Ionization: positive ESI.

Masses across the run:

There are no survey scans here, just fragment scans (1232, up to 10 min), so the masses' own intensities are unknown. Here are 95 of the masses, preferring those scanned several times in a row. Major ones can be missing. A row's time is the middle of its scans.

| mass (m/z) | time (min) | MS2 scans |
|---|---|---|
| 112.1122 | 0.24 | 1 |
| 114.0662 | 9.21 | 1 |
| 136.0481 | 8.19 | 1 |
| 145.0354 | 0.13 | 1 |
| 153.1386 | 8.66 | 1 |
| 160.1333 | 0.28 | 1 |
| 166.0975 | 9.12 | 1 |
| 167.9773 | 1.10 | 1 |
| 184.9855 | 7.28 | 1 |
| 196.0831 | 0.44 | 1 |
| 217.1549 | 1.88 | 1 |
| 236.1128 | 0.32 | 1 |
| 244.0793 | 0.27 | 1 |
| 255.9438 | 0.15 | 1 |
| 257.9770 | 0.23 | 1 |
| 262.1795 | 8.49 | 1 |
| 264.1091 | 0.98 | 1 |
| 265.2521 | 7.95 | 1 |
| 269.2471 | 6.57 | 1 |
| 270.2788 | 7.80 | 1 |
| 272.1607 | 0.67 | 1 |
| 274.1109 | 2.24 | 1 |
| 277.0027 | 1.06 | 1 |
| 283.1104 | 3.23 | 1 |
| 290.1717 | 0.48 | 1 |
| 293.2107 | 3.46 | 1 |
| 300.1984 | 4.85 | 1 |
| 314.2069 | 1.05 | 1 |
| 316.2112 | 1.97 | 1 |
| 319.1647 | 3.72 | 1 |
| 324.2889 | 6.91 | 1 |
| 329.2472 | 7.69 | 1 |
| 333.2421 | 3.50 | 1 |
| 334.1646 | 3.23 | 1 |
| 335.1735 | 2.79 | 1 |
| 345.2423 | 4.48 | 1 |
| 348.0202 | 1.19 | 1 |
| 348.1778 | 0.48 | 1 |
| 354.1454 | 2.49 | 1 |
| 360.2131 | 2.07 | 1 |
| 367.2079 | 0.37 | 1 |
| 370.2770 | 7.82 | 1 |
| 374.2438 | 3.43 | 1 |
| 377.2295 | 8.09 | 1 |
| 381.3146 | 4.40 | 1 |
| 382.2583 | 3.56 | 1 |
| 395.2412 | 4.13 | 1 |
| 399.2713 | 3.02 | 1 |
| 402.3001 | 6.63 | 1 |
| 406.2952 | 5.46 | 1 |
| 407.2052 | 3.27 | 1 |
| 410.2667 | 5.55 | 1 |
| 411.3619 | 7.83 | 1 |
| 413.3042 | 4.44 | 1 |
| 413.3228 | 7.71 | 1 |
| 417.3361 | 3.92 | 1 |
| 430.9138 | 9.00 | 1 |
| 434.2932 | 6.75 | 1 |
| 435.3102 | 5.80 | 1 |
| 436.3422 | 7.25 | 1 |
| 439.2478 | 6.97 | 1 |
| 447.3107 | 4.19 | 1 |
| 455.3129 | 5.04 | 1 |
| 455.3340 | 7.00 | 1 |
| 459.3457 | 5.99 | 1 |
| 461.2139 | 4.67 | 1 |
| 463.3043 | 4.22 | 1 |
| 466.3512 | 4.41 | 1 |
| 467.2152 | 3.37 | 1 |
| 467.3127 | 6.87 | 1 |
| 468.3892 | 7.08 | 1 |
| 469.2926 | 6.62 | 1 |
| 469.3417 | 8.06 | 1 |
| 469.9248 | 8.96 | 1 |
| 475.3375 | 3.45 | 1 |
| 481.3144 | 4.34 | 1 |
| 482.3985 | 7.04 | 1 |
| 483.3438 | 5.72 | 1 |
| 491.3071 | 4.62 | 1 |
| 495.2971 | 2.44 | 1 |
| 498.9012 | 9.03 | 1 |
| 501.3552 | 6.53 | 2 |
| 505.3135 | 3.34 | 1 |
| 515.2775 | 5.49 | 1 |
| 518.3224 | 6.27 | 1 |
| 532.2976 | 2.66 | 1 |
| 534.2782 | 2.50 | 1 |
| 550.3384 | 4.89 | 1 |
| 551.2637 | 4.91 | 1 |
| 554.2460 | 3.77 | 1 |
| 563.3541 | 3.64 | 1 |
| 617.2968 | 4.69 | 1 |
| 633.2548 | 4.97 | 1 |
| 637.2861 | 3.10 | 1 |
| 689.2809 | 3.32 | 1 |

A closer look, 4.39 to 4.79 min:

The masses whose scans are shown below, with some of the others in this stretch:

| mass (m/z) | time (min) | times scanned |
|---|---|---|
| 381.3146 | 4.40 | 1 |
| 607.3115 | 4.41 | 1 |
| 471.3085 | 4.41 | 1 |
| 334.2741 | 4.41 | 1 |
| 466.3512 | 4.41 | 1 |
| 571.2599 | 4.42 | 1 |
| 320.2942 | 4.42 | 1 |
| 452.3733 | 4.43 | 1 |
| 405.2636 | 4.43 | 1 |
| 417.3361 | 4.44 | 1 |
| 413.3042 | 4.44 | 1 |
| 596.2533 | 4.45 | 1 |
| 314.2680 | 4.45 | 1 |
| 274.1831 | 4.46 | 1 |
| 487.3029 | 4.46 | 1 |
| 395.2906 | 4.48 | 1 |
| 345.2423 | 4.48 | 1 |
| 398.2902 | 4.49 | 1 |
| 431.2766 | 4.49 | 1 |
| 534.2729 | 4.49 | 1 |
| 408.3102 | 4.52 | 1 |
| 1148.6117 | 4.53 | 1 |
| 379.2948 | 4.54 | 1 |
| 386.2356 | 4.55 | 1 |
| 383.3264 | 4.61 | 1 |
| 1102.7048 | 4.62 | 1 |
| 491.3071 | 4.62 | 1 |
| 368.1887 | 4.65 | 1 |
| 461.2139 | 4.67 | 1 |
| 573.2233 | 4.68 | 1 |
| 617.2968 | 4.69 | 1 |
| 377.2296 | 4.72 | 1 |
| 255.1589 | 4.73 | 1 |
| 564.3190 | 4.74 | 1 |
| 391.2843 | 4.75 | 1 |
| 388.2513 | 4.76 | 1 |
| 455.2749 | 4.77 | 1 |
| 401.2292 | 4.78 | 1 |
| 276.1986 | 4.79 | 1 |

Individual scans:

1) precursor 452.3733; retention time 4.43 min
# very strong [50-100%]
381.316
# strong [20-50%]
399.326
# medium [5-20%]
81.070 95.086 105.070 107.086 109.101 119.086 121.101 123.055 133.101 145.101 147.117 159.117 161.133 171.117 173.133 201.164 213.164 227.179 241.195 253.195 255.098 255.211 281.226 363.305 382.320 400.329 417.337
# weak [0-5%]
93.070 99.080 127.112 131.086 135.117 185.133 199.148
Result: Likely formula C27H46O4 ([M+NH4]+, ion C27H50NO4+). (p = 0.97). Likely class: Steroids and steroid derivatives.
Fragment ions: 417.337 C27H45O3+ loss of H2O + NH3 | 399.326 C27H43O2+ loss of 2 H2O + NH3 | 381.316 C27H41O+ | 363.305 C27H39+ | 241.195 C18H25+ | 227.179 C17H23+ | 213.164 C16H21+ | 201.164 C15H21+ | 199.148 C15H19+ | 185.133 C14H17+ | 173.133 C13H17+ | 171.117 C13H15+ | 161.133 C12H17+ | 159.117 C12H15+ | 147.117 C11H15+ | 145.101 C11H13+ | 135.117 C10H15+ | 133.101 C10H13+ | 131.086 C10H11+ | 127.112 C8H15O+ | 121.101 C9H13+ | 119.086 C9H11+ | 109.101 C8H13+ | 107.086 C8H11+ | 105.070 C8H9+ | 99.080 C6H11O+ | 95.086 C7H11+ | 93.070 C7H9+ | 81.070 C6H9+
Ranked candidates for C27H46O4 [M+NH4]+: 3alpha,7alpha,12alpha-trihydroxy-5beta-cholestan-26-al, CC(C=O)CCCC(C)C1CCC2C3C(O)CC4CC(O)CCC4(C)C3CC(O)C12C 0.12 | 5-Cholestene-3beta,7alpha,12alpha,25-tetrol, CC(CCCC(C)(C)O)C1CCC2C3C(O)C=C4CC(O)CCC4(C)C3CC(O)C12C 0.04 | CC(CCC(O)C(C)(C)O)C1CCC2C3C(O)CC4CC(=O)CCC4(C)C3CCC12C 0.03 | something else 0.81

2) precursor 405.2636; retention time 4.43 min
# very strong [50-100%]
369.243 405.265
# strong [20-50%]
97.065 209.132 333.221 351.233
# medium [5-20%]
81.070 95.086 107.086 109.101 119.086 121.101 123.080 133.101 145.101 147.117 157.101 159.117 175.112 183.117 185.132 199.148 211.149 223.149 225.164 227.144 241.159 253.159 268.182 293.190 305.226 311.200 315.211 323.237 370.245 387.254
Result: Tentatively 7alpha,12alpha-dihydroxy-3-oxochol-4-en-24-oate, CC(CCC(=O)O)C1CCC2C3C(O)CC4=CC(=O)CCC4(C)C3CC(O)C12C or a related isomer (C24H36O5, [M+H]+). (p = 0.51).
Fragment ions: 405.265 C24H37O5+ (precursor) | 387.254 C24H35O4+ loss of H2O | 369.243 C24H33O3+ loss of 2 H2O | 351.233 C24H31O2+ loss of 3 H2O | 333.221 C24H29O+ | 323.237 C23H31O+ | 315.211 C24H27+ | 311.200 C21H27O2+ | 305.226 C23H29+ | 293.190 C21H25O+ | 268.182 C19H24O+• | 241.159 C17H21O+ | 227.144 C16H19O+ | 225.164 C17H21+ | 211.149 C16H19+ | 209.132 C16H17+ | 199.148 C15H19+ | 185.132 C14H17+ | 183.117 C14H15+ | 175.112 C12H15O+ | 159.117 C12H15+ | 157.101 C12H13+ | 147.117 C11H15+ | 145.101 C11H13+ | 133.101 C10H13+ | 123.080 C8H11O+ | 121.101 C9H13+ | 119.086 C9H11+ | 109.101 C8H13+ | 107.086 C8H11+ | 97.065 C6H9O+ | 95.086 C7H11+ | 81.070 C6H9+
Ranked candidates for C24H36O5 [M+H]+: 7alpha,12alpha-dihydroxy-3-oxochol-4-en-24-oate, CC(CCC(=O)O)C1CCC2C3C(O)CC4=CC(=O)CCC4(C)C3CC(O)C12C 0.36 | 3alpha,12alpha-Dihydroxy-6-oxo-5beta-chol-7-en-24-oic Acid, CC(CCC(=O)O)C1CCC2C3=CC(=O)C4CC(O)CCC4(C)C3CC(O)C21C 0.12 | something else 0.52

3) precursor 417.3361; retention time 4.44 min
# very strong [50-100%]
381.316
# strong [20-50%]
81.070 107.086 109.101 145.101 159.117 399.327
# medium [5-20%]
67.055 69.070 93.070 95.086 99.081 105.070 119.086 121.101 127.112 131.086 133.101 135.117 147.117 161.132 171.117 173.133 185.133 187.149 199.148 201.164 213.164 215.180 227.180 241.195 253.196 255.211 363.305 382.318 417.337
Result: Appears at about the same time as scan 1, and together they fit one molecule, C27H46O4, as [M+NH4]+ there and [M+H-H2O]+ here. That would make the ion C27H45O3+.
Fragment ions: 417.337 C27H45O3+ (precursor) | 399.327 C27H43O2+ loss of H2O | 381.316 C27H41O+ loss of 2 H2O | 363.305 C27H39+ loss of 3 H2O | 255.211 C19H27+ | 241.195 C18H25+ | 227.180 C17H23+ | 215.180 C16H23+ | 213.164 C16H21+ | 201.164 C15H21+ | 199.148 C15H19+ | 187.149 C14H19+ | 185.133 C14H17+ | 173.133 C13H17+ | 171.117 C13H15+ | 161.132 C12H17+ | 159.117 C12H15+ | 147.117 C11H15+ | 145.101 C11H13+ | 135.117 C10H15+ | 133.101 C10H13+ | 131.086 C10H11+ | 127.112 C8H15O+ | 121.101 C9H13+ | 119.086 C9H11+ | 109.101 C8H13+ | 107.086 C8H11+ | 105.070 C8H9+ | 99.081 C6H11O+ | 95.086 C7H11+ | 93.070 C7H9+ | 81.070 C6H9+ | 69.070 C5H9+ | 67.055 C5H7+

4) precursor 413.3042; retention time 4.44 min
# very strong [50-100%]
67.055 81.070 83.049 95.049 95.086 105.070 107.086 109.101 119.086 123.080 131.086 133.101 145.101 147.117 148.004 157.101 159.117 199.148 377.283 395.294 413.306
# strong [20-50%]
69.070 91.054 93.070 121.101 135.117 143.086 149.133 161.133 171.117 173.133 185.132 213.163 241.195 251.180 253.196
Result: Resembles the [M+H-H2O]+ spectrum of 9-acetyl-17-hydroxy-10,14-dimethyl-20-oxahexacyclo[11.9.0.0<2,10>.0<4,9>.0<14, 19>.0<19,21>]docosane (CC(=O)C12CCCCC1CC1C3CC4OC45CC(O)CCC5(C)C3CCC12C, m/z 369.2788); the precursor differs by +C2H4O. That gives C27H41O3+. The scaffold is a hypothesis.
Fragment ions: 413.306 C27H41O3+ (precursor) | 395.294 C27H39O2+ loss of H2O | 377.283 C27H37O+ loss of 2 H2O | 213.163 C16H21+ | 199.148 C15H19+ | 185.132 C14H17+ | 173.133 C13H17+ | 171.117 C13H15+ | 161.133 C12H17+ | 159.117 C12H15+ | 157.101 C12H13+ | 149.133 C11H17+ | 147.117 C11H15+ | 145.101 C11H13+ | 143.086 C11H11+ | 135.117 C10H15+ | 133.101 C10H13+ | 131.086 C10H11+ | 123.080 C8H11O+ | 121.101 C9H13+ | 119.086 C9H11+ | 109.101 C8H13+ | 107.086 C8H11+ | 105.070 C8H9+ | 95.086 C7H11+ | 93.070 C7H9+ | 91.054 C7H7+ | 81.070 C6H9+ | 67.055 C5H7+

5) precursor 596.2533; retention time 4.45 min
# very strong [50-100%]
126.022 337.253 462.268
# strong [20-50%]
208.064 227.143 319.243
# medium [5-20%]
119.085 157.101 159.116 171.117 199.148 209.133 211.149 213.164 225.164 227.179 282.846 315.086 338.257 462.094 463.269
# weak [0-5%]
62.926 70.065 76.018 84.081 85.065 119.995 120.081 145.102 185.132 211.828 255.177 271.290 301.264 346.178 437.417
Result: Tentatively 3-Sulfocholyltaurine, CC(CCC(=O)NCCS(=O)(=O)O)C1CCC2C3C(O)CC4CC(OS(=O)(=O)O)CCC4(C)C3CC(O)C12C or a related isomer (C26H45NO10S2, [M+H]+). (p = 0.52).
Fragment ions: 462.268 C22H40NO9+ | 337.253 C24H33O+ | 319.243 C24H31+ | 315.086 C17H15O6+ | 227.179 C17H23+ | 227.143 C16H19O+ | 225.164 C17H21+ | 213.164 C16H21+ | 211.149 C16H19+ | 209.133 C16H17+ | 208.064 C7H14NO4S+ | 199.148 C15H19+ | 185.132 C14H17+ | 171.117 C13H15+ | 159.116 C12H15+ | 157.101 C12H13+ | 145.102 C11H13+ | 126.022 C2H8NO3S+ | 119.085 C9H11+ | 84.081 C5H10N+
Ranked candidates for C26H45NO10S2 [M+H]+: 3-Sulfocholyltaurine, CC(CCC(=O)NCCS(=O)(=O)O)C1CCC2C3C(O)CC4CC(OS(=O)(=O)O)CCC4(C)C3CC(O)C12C 0.26 | CC(CCC(=O)NCCS(=O)(=O)O)C1CCC2C3C(OS(=O)(=O)O)CC4CC(O)CCC4(C)C3CC(O)C12C 0.13 | CC(CCC(=O)NCCS(=O)(=O)O)C1CCC2C3C(OS(=O)(=O)O)C(O)C4CC(O)CCC4(C)C3CCC12C 0.06 | something else 0.55

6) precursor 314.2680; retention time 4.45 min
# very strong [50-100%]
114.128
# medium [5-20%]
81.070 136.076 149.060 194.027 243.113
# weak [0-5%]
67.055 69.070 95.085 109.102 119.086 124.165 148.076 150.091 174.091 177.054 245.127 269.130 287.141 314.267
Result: Tentative composition C18H36NO3+. This scan alone may not settle the call. (p = 0.87).
Fragment ions: 314.267 C18H36NO3+ (precursor) | 95.085 C7H11+ | 81.070 C6H9+ | 67.055 C5H7+

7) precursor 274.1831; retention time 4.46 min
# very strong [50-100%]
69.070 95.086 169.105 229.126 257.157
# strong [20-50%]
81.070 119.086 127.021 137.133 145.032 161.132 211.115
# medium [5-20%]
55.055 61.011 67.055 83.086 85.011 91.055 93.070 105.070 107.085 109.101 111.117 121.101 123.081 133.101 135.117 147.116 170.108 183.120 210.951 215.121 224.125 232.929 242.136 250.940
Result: The ion is C14H28NO2S+. (p = 0.93).
Fragment ions: 257.157 C14H25O2S+ loss of NH3 | 229.126 C12H21O2S+ loss of C2H7N | 211.115 C12H19OS+ | 183.120 C11H19S+ loss of C3H9NO2 | 169.105 C10H17S+ | 161.132 C12H17+ | 147.116 C11H15+ | 145.032 C6H9O2S+ | 137.133 C10H17+ | 135.117 C10H15+ | 133.101 C10H13+ | 127.021 C6H7OS+ | 123.081 C8H11O+ | 121.101 C9H13+ | 119.086 C9H11+ | 111.117 C8H15+ | 109.101 C8H13+ | 107.085 C8H11+ | 105.070 C8H9+ | 95.086 C7H11+ | 93.070 C7H9+ | 91.055 C7H7+ | 85.011 C4H5S+ | 83.086 C6H11+ | 81.070 C6H9+ | 69.070 C5H9+ | 67.055 C5H7+ | 61.011 C2H5S+ | 55.055 C4H7+

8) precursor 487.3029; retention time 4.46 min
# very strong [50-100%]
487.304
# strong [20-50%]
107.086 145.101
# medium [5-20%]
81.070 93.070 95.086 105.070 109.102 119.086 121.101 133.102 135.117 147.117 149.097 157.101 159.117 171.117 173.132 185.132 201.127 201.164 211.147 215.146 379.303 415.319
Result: Tentative composition C29H43O6+. This scan alone may not settle the call. (p = 0.84).
Fragment ions: 487.304 C29H43O6+ (precursor) | 415.319 C27H43O3+ loss of C2O3 | 201.164 C15H21+ | 201.127 C14H17O+ | 185.132 C14H17+ | 173.132 C13H17+ | 171.117 C13H15+ | 159.117 C12H15+ | 157.101 C12H13+ | 149.097 C10H13O+ | 147.117 C11H15+ | 145.101 C11H13+ | 135.117 C10H15+ | 133.102 C10H13+ | 121.101 C9H13+ | 119.086 C9H11+ | 109.102 C8H13+ | 107.086 C8H11+ | 105.070 C8H9+ | 95.086 C7H11+ | 93.070 C7H9+ | 81.070 C6H9+

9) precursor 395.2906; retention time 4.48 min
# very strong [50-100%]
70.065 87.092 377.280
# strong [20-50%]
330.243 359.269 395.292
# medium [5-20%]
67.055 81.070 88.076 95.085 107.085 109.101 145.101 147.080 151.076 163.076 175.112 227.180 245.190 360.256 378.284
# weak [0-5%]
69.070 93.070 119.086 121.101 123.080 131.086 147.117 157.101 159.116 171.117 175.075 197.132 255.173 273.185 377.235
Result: The ion is C22H39N2O4+. (p = 0.99).
Fragment ions: 395.292 C22H39N2O4+ (precursor) | 377.280 C22H37N2O3+ loss of H2O | 359.269 C22H35N2O2+ loss of 2 H2O | 330.243 C21H32NO2+ | 245.190 C17H25O+ | 175.112 C12H15O+ | 163.076 C10H11O2+ | 151.076 C9H11O2+ | 147.080 C10H11O+ | 145.101 C11H13+ | 109.101 C8H13+ | 107.085 C8H11+ | 95.085 C7H11+ | 88.076 C4H10NO+ | 87.092 C4H11N2+ | 81.070 C6H9+ | 70.065 C4H8N+ | 67.055 C5H7+

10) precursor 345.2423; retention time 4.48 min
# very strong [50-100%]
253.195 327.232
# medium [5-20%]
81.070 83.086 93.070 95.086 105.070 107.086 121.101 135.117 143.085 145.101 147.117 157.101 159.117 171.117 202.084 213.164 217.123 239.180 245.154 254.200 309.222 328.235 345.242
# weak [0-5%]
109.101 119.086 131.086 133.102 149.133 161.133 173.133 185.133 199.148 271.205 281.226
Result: Level 3: related to the [M+H-2H2O]+ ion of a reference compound, CC(CCCC(=O)O)C1CCC2C3C(O)CC4CC(O)CCC4(C)C3CC(O)C12C, with -C3H6 (-42.0470 Da). That gives C22H33O3+. Treat the relationship as a lead only.
Fragment ions: 345.242 C22H33O3+ (precursor) | 327.232 C22H31O2+ loss of H2O | 309.222 C22H29O+ loss of 2 H2O | 253.195 C19H25+ loss of C3H8O3 | 245.154 C16H21O2+ | 239.180 C18H23+ | 217.123 C14H17O2+ | 213.164 C16H21+ | 199.148 C15H19+ | 185.133 C14H17+ | 173.133 C13H17+ | 171.117 C13H15+ | 161.133 C12H17+ | 159.117 C12H15+ | 157.101 C12H13+ | 147.117 C11H15+ | 145.101 C11H13+ | 143.085 C11H11+ | 135.117 C10H15+ | 133.102 C10H13+ | 131.086 C10H11+ | 121.101 C9H13+ | 119.086 C9H11+ | 109.101 C8H13+ | 107.086 C8H11+ | 105.070 C8H9+ | 95.086 C7H11+ | 93.070 C7H9+

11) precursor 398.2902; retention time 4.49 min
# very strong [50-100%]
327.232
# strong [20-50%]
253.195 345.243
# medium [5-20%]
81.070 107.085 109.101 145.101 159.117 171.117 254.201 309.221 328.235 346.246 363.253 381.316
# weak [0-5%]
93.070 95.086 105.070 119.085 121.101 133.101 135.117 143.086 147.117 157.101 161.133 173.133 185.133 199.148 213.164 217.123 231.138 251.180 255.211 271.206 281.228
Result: The ion is C22H40NO5+. (p = 1.00).
Fragment ions: 363.253 C22H35O4+ loss of H2O + NH3 | 345.243 C22H33O3+ loss of 2 H2O + NH3 | 327.232 C22H31O2+ | 309.221 C22H29O+ | 253.195 C19H25+ | 213.164 C16H21+ | 173.133 C13H17+ | 171.117 C13H15+ | 159.117 C12H15+ | 147.117 C11H15+ | 145.101 C11H13+ | 133.101 C10H13+ | 119.085 C9H11+ | 109.101 C8H13+ | 107.085 C8H11+ | 105.070 C8H9+ | 81.070 C6H9+

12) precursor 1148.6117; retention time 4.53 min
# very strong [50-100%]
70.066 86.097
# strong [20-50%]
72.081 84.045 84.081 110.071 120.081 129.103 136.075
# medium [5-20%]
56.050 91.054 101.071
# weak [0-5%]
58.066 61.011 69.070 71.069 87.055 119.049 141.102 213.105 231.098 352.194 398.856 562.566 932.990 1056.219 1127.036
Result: Low-mass fragments fit 129.103 C6H13N2O+, 120.081 C8H10N+, 110.071 C5H8N3+, 101.071 C4H9N2O+, 91.054 C7H7+, 86.097 C5H12N+, 84.081 C5H10N+, 84.045 C4H6NO+, 72.081 C4H10N+, 70.066 C4H8N+, 56.050 C3H6N+. Commonly read as 120.081 (phenylalanine immonium), 110.071 (histidine immonium), 86.097 (leucine or isoleucine immonium), though other structures fit. Formula: undetermined. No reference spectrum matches.

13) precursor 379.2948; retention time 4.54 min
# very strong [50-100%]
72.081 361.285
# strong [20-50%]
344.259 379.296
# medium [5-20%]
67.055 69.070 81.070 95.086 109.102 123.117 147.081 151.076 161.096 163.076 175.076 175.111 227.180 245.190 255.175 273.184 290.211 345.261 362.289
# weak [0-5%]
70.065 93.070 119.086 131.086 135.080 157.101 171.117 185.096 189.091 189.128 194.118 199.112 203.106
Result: Likely formula C22H38N2O3 ([M+H]+, ion C22H39N2O3+). (p = 0.89).
Fragment ions: 379.296 C22H39N2O3+ (precursor) | 361.285 C22H37N2O2+ loss of H2O | 344.259 C22H34NO2+ loss of H2O + NH3 | 290.211 C18H28NO2+ loss of C4H11NO | 245.190 C17H25O+ | 203.106 C13H15O2+ | 175.111 C12H15O+ | 175.076 C11H11O2+ | 171.117 C13H15+ | 163.076 C10H11O2+ | 161.096 C11H13O+ | 157.101 C12H13+ | 151.076 C9H11O2+ | 147.081 C10H11O+ | 123.117 C9H15+ | 109.102 C8H13+ | 95.086 C7H11+ | 81.070 C6H9+ | 72.081 C4H10N+ | 69.070 C5H9+ | 67.055 C5H7+

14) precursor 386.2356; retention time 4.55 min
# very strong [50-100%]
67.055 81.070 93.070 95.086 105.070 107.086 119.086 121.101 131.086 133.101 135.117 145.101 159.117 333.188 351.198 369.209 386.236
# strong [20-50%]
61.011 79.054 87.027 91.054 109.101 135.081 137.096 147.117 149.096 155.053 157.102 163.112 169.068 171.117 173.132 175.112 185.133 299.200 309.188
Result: The ion is C20H36NO4S+. (p = 0.92).
Fragment ions: 386.236 C20H36NO4S+ (precursor) | 369.209 C20H33O4S+ loss of NH3 | 351.198 C20H31O3S+ loss of H2O + NH3 | 333.188 C20H29O2S+ loss of 2 H2O + NH3 | 309.188 C18H29O2S+ loss of C2H7NO2 | 299.200 C20H27O2+ | 185.133 C14H17+ | 175.112 C12H15O+ | 173.132 C13H17+ | 171.117 C13H15+ | 169.068 C9H13OS+ | 163.112 C11H15O+ | 159.117 C12H15+ | 157.102 C12H13+ | 155.053 C8H11OS+ | 149.096 C10H13O+ | 147.117 C11H15+ | 145.101 C11H13+ | 137.096 C9H13O+ | 135.117 C10H15+ | 135.081 C9H11O+ | 133.101 C10H13+ | 131.086 C10H11+ | 121.101 C9H13+ | 119.086 C9H11+ | 109.101 C8H13+ | 107.086 C8H11+ | 105.070 C8H9+ | 95.086 C7H11+ | 93.070 C7H9+ | 91.054 C7H7+ | 87.027 C4H7S+ | 81.070 C6H9+ | 79.054 C6H7+ | 67.055 C5H7+ | 61.011 C2H5S+

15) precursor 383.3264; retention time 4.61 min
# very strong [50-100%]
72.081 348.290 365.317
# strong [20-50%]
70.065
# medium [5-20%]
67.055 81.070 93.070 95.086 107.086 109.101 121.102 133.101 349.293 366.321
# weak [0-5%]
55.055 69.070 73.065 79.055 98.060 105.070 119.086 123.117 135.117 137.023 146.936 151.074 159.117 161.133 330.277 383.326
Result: Likely formula C22H42N2O3 ([M+H]+, ion C22H43N2O3+). (p = 0.98).
Fragment ions: 383.326 C22H43N2O3+ (precursor) | 365.317 C22H41N2O2+ loss of H2O | 348.290 C22H38NO2+ loss of H2O + NH3 | 135.117 C10H15+ | 133.101 C10H13+ | 121.102 C9H13+ | 109.101 C8H13+ | 107.086 C8H11+ | 95.086 C7H11+ | 93.070 C7H9+ | 81.070 C6H9+ | 72.081 C4H10N+ | 70.065 C4H8N+ | 67.055 C5H7+

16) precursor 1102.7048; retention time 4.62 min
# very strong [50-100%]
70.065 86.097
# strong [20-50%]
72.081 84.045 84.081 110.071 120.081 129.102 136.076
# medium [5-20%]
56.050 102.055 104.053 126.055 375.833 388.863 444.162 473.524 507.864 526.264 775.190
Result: Low-mass fragments fit 136.076 C8H10NO+, 129.102 C6H13N2O+, 126.055 C6H8NO2+, 120.081 C8H10N+, 110.071 C5H8N3+, 102.055 C4H8NO2+, 86.097 C5H12N+, 84.081 C5H10N+, 84.045 C4H6NO+, 72.081 C4H10N+, 70.065 C4H8N+, 56.050 C3H6N+. Commonly read as 136.076 (tyrosine immonium), 120.081 (phenylalanine immonium), 110.071 (histidine immonium), though other structures fit. Formula: undetermined. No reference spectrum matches.

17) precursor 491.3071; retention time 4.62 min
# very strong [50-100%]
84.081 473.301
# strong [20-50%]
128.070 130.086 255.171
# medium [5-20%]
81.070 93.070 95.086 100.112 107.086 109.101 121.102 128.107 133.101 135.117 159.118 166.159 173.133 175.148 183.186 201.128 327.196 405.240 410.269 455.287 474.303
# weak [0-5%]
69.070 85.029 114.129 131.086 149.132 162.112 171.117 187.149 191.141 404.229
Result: Losses from the precursor: 2 H2O to 455.287. Low-mass fragments fit 173.133 C13H17+, 166.159 C11H20N+, 159.118 C12H15+, 135.117 C10H15+, 133.101 C10H13+, 130.086 C6H12NO2+, 128.107 C7H14NO+, 121.102 C9H13+, 109.101 C8H13+, 107.086 C8H11+, 100.112 C6H14N+, 95.086 C7H11+, 93.070 C7H9+, 84.081 C5H10N+, 81.070 C6H9+. Commonly read as 84.081 (lysine or pipecolate immonium), though other structures fit. Formula: undetermined. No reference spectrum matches.

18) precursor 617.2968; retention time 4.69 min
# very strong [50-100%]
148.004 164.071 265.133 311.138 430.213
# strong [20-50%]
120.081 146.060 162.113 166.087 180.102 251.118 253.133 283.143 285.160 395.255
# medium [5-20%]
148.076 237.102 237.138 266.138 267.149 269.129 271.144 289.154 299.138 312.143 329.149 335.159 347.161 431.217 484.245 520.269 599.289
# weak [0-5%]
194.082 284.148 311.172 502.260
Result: Likely formula C34H40N4O7 ([M+H]+, ion C34H41N4O7+). (p = 0.96).
Fragment ions: 599.289 C34H39N4O6+ loss of H2O | 520.269 C31H38NO6+ loss of C3H3N3O | 502.260 C31H36NO5+ | 484.245 C26H34N3O6+ | 430.213 C26H28N3O3+ | 347.161 C18H23N2O5+ | 335.159 C17H23N2O5+ | 329.149 C18H21N2O4+ | 311.172 C14H23N4O4+ | 311.138 C18H19N2O3+ | 299.138 C17H19N2O3+ | 289.154 C16H21N2O3+ | 285.160 C17H21N2O2+ | 271.144 C16H19N2O2+ | 269.129 C16H17N2O2+ | 267.149 C17H19N2O+ | 265.133 C17H17N2O+ | 251.118 C16H15N2O+ | 237.138 C16H17N2+ | 237.102 C15H13N2O+ | 194.082 C10H12NO3+ | 180.102 C10H14NO2+ | 166.087 C9H12NO2+ | 164.071 C9H10NO2+ | 162.113 C7H16NO3+ | 148.076 C9H10NO+ | 146.060 C9H8NO+ | 120.081 C8H10N+
Ranked candidates for C34H40N4O7 [M+H]+: C=CC1=C(C)C(Cc2[nH]c(C3c4[nH]c(Cc5[nH]c(C=O)c(C)c5CC)c(C)c4C(O)C3C(=O)O)c(CCC(=O)O)c2C)NC1=O (in silico) 0.11 | something else 0.89

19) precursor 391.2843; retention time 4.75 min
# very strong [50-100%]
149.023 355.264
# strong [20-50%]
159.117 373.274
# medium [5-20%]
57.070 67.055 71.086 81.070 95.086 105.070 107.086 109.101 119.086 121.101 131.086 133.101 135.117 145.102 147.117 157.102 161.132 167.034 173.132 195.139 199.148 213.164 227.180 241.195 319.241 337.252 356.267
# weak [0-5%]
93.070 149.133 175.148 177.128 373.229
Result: The ion is C24H39O4+. (p = 1.00).
Fragment ions: 373.274 C24H37O3+ loss of H2O | 355.264 C24H35O2+ loss of 2 H2O | 337.252 C24H33O+ loss of 3 H2O | 319.241 C24H31+ | 241.195 C18H25+ | 227.180 C17H23+ | 213.164 C16H21+ | 199.148 C15H19+ | 195.139 C12H19O2+ | 173.132 C13H17+ | 167.034 C8H7O4+ | 161.132 C12H17+ | 159.117 C12H15+ | 157.102 C12H13+ | 149.023 C8H5O3+ | 147.117 C11H15+ | 145.102 C11H13+ | 135.117 C10H15+ | 133.101 C10H13+ | 131.086 C10H11+ | 121.101 C9H13+ | 119.086 C9H11+ | 109.101 C8H13+ | 107.086 C8H11+ | 105.070 C8H9+ | 95.086 C7H11+ | 81.070 C6H9+ | 71.086 C5H11+ | 67.055 C5H7+ | 57.070 C4H9+

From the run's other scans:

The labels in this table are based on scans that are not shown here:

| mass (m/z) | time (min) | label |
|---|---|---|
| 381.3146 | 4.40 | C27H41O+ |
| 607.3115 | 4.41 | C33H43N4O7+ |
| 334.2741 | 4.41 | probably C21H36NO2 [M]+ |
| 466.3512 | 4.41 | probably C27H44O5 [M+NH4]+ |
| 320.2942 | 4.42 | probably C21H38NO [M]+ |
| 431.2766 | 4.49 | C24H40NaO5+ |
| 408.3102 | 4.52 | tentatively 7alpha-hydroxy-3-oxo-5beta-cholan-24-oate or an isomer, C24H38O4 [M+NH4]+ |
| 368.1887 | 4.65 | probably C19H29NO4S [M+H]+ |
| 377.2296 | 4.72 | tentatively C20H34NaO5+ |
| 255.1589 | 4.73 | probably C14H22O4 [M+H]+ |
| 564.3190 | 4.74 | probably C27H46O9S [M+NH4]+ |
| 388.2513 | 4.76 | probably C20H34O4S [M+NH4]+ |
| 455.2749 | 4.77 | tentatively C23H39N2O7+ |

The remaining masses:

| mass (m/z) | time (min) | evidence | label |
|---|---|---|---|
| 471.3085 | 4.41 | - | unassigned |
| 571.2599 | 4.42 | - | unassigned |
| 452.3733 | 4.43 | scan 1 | probably C27H46O4 [M+NH4]+ |
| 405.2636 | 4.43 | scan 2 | tentatively 7alpha,12alpha-dihydroxy-3-oxochol-4-en-24-oate or an isomer, C24H36O5 [M+H]+ |
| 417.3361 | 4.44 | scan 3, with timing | probably [M+H-H2O]+ of the molecule that gives 452.3733 (C27H46O4) |
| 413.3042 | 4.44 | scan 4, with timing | probably [M+H-2H2O]+ of the molecule that gives 466.3512 (C27H44O5) |
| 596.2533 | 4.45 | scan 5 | tentatively 3-Sulfocholyltaurine or an isomer, C26H45NO10S2 [M+H]+ |
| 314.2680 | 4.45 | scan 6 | tentatively C18H36NO3+ |
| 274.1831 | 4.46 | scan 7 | C14H28NO2S+ |
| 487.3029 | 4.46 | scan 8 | tentatively C29H43O6+ |
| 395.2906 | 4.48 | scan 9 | C22H39N2O4+ |
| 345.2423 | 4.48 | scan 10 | C22H33O3+ |
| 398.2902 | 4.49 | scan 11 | C22H40NO5+ |
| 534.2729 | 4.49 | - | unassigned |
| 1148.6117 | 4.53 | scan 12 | unassigned |
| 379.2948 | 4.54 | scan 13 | probably C22H38N2O3 [M+H]+ |
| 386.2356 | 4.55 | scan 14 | C20H36NO4S+ |
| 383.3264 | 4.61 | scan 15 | probably C22H42N2O3 [M+H]+ |
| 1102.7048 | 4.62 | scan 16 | unassigned |
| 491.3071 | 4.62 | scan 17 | unassigned |
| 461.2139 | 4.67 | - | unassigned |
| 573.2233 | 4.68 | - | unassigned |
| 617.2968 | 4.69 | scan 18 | probably C34H40N4O7 [M+H]+ |
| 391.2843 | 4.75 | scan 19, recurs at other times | C24H39O4+ (perhaps background, or a peak's tail) |
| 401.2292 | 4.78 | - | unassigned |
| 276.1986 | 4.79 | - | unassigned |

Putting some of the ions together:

- At 4.41 min, 2 masses probably come from one molecule, C27H44O5: 466.3512 [M+NH4]+ and 413.3042 [M+H-2H2O]+.
- At 4.43 min, 2 masses probably come from one molecule, C27H46O4: 452.3733 [M+NH4]+ and 417.3361 [M+H-H2O]+.